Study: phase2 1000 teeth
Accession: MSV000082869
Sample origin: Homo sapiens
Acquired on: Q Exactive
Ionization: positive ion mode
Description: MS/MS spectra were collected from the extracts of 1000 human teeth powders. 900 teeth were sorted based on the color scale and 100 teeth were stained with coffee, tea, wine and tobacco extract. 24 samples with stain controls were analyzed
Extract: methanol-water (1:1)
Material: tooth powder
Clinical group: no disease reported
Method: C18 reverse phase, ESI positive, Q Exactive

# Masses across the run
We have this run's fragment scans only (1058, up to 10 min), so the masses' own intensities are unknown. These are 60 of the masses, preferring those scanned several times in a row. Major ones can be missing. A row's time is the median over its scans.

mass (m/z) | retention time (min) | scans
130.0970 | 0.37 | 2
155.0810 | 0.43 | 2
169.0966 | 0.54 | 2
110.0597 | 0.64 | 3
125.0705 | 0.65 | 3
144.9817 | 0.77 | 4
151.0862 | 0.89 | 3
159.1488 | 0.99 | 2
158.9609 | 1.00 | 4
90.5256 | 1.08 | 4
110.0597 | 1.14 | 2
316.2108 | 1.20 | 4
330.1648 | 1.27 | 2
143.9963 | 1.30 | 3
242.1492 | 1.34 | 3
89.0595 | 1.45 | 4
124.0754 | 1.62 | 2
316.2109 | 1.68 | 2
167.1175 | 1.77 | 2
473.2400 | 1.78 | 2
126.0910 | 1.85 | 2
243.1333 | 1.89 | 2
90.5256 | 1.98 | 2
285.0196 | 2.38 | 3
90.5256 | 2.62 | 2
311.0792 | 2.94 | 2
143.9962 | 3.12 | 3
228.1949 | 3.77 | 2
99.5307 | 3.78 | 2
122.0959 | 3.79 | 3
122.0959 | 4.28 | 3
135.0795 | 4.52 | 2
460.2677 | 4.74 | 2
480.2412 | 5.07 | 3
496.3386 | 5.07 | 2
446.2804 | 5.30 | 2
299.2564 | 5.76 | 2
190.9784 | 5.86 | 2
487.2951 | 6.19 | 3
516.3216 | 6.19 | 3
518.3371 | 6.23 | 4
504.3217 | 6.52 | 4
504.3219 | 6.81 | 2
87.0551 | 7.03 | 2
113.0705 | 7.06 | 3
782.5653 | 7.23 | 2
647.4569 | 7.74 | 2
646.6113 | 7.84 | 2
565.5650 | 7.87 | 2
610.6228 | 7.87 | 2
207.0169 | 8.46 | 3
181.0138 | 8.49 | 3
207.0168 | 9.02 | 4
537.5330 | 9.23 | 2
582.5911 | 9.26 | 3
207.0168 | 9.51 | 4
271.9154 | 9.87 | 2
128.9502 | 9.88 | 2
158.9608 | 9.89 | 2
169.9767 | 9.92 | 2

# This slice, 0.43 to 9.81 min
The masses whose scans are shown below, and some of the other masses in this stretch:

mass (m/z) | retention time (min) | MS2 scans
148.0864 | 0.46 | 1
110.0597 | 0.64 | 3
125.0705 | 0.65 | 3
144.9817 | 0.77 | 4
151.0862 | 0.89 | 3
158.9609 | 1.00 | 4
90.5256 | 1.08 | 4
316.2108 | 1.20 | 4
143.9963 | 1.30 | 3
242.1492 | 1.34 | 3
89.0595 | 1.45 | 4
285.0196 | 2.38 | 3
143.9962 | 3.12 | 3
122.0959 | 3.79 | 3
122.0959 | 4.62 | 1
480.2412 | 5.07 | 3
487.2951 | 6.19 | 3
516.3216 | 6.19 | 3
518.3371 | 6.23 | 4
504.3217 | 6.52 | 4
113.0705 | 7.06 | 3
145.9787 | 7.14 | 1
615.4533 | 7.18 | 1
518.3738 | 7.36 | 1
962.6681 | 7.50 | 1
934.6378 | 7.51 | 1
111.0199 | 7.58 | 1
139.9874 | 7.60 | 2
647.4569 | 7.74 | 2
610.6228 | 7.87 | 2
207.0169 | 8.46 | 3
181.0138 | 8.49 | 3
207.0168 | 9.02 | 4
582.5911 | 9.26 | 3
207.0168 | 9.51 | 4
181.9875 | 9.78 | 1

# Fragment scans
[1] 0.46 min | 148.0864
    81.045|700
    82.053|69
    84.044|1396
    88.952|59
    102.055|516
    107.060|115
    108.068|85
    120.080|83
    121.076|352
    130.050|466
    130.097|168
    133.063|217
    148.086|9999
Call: C8H10N3+; most likely C8H9N3 as [M+H]+. No structure assigned.

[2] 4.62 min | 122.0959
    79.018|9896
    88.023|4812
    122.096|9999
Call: Ion formula probably C8H12N+. Much of the strong signal is not assigned to this ion.

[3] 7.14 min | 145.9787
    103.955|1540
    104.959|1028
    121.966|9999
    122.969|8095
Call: Likely inorganic or metal-containing ion. Estimated probability 0.80.

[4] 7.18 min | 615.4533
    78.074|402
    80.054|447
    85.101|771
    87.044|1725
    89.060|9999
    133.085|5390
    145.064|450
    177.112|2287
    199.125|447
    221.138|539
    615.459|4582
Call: Ion formula probably C32H66NNaO6P+. What was isolated is the M+1 isotope of that ion. Estimated probability 0.51.

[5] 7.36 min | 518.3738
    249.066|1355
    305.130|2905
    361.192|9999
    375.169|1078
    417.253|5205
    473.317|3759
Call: Formula candidates: C31H53NO3P+, score 0.26. Precursor loses C2H7N to 473.317.

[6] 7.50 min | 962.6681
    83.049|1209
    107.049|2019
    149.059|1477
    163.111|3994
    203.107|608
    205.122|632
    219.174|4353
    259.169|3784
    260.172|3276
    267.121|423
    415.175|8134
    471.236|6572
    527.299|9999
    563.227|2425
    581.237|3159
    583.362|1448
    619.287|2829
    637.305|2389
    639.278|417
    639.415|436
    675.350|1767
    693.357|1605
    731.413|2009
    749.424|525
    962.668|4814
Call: By mass alone: 163.111 C11H15O+, 107.049 C7H7O+, 83.049 C5H7O+.

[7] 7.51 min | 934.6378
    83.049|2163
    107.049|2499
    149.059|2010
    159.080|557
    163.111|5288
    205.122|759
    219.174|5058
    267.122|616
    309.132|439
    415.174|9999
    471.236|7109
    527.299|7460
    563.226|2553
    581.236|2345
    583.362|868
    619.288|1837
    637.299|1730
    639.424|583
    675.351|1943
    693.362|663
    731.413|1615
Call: Likely CC(C)(C)c1cc(CCC(=O)OCC(CO)(COC(=O)CCc2cc(C(C)(C)C)c(O)c(C(C)(C)C)c2)COC(=O)CCc2cc(C(C)(C)C)c(O)c(C(C)(C)C)c2)cc(C(C)(C)C)c1O (C56H84O10, [M+NH4]+). Estimated probability 0.75.
Candidates for C56H84O10 [M+NH4]+, with the chance of each: 0.75 CC(C)(C)c1cc(CCC(=O)OCC(CO)(COC(=O)CCc2cc(C(C)(C)C)c(O)c(C(C)(C)C)c2)COC(=O)CCc2cc(C(C)(C)C)c(O)c(C(C)(C)C)c2)cc(C(C)(C)C)c1O; 0.25 other
Peaks: 83.049 C5H7O+; 107.049 C7H7O+ hydroxybenzyl; 149.059 C9H9O2+; 159.080 C11H11O+; 163.111 C11H15O+; 205.122 C13H17O2+; 219.174 C15H23O+ (piece *Cc1cc(C(C)(C)C)c(O)c(C(C)(C)C)c1); 267.122 C14H19O5+; 309.132 C16H21O6+; 415.174 C23H27O7+; 471.236 C27H35O7+; 527.299 C31H43O7+; 581.236 C32H37O10+; 583.362 C35H51O7+; 637.299 C36H45O10+; 639.424 C39H59O7+; 693.362 C40H53O10+

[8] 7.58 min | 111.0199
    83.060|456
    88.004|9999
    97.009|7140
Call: Ion formula probably C2H8O3P+. A better scan would help confirm this.

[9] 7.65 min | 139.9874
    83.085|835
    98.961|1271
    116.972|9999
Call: Likely inorganic or metal-containing ion. A better scan would help confirm this. Estimated probability 0.78.

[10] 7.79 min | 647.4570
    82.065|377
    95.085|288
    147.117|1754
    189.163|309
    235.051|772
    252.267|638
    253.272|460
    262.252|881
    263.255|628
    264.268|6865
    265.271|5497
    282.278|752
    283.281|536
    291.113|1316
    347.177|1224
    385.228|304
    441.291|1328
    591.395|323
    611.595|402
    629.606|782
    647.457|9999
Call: Ion formula probably C42H64O3P+. A better scan would help confirm this.

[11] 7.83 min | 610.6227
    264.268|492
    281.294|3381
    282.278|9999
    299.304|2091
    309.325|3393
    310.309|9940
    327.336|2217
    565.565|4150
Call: Ion formula probably C38H80N3O2+. Another ion of the same compound would help confirm this. Estimated probability 0.67.
Peaks: 264.268 C18H34N+; 281.294 C18H37N2+; 282.278 C18H36NO+; 299.304 C18H39N2O+; 309.325 C20H41N2+; 310.309 C20H40NO+; 327.336 C20H43N2O+; 565.565 C36H73N2O2+ loss of C2H7N

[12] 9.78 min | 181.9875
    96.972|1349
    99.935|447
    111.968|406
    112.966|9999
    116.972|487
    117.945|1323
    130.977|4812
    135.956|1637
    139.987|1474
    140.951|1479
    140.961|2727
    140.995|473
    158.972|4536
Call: Likely inorganic or metal-containing ion. Estimated probability 0.80.

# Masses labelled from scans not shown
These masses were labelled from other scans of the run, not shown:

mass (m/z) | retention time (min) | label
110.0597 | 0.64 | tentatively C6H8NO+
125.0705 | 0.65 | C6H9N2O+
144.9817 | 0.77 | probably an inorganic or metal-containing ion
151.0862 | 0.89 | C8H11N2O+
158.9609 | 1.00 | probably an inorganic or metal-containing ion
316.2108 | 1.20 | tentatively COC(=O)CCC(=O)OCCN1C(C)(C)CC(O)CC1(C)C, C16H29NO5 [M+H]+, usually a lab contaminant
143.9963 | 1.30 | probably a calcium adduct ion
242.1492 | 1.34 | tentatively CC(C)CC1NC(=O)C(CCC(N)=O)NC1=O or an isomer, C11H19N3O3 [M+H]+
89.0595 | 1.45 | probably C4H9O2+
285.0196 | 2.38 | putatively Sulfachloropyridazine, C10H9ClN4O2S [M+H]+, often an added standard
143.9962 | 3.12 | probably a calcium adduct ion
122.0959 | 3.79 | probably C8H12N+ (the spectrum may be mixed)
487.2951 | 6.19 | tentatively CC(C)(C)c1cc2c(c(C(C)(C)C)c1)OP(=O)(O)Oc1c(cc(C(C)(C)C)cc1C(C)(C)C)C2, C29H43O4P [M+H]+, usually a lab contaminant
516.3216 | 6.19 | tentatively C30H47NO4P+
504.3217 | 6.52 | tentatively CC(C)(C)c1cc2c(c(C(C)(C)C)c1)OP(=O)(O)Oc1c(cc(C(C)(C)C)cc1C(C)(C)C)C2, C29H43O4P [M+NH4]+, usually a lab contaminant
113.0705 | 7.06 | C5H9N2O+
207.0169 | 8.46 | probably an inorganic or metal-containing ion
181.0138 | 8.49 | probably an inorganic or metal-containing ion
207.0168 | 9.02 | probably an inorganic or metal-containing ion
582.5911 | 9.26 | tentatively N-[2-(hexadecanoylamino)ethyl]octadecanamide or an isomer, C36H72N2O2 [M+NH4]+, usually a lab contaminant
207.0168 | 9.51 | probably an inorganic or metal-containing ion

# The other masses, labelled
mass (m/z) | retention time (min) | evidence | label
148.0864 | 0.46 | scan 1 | probably C8H9N3 [M+H]+
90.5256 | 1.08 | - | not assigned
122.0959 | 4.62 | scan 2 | tentatively C8H12N+ (the spectrum may be mixed)
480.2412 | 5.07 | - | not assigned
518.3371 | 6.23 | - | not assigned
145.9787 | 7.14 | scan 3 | probably an inorganic or metal-containing ion
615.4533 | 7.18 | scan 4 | perhaps an isotope peak of C32H66NNaO6P+
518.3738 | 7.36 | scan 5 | not assigned
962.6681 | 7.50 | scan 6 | not assigned
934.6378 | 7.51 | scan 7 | likely CC(C)(C)c1cc(CCC(=O)OCC(CO)(COC(=O)CCc2cc(C(C)(C)C)c(O)c(C(C)(C)C)c2)COC(=O)CCc2cc(C(C)(C)C)c(O)c(C(C)(C)C)c2)cc(C(C)(C)C)c1O, C56H84O10 [M+NH4]+, usually a lab contaminant
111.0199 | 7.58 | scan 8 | tentatively C2H8O3P+
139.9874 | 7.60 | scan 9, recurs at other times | probably an inorganic or metal-containing ion (perhaps background, or a peak's tail)
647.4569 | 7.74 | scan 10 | tentatively C42H64O3P+
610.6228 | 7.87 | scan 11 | tentatively C38H80N3O2+
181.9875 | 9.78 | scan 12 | probably an inorganic or metal-containing ion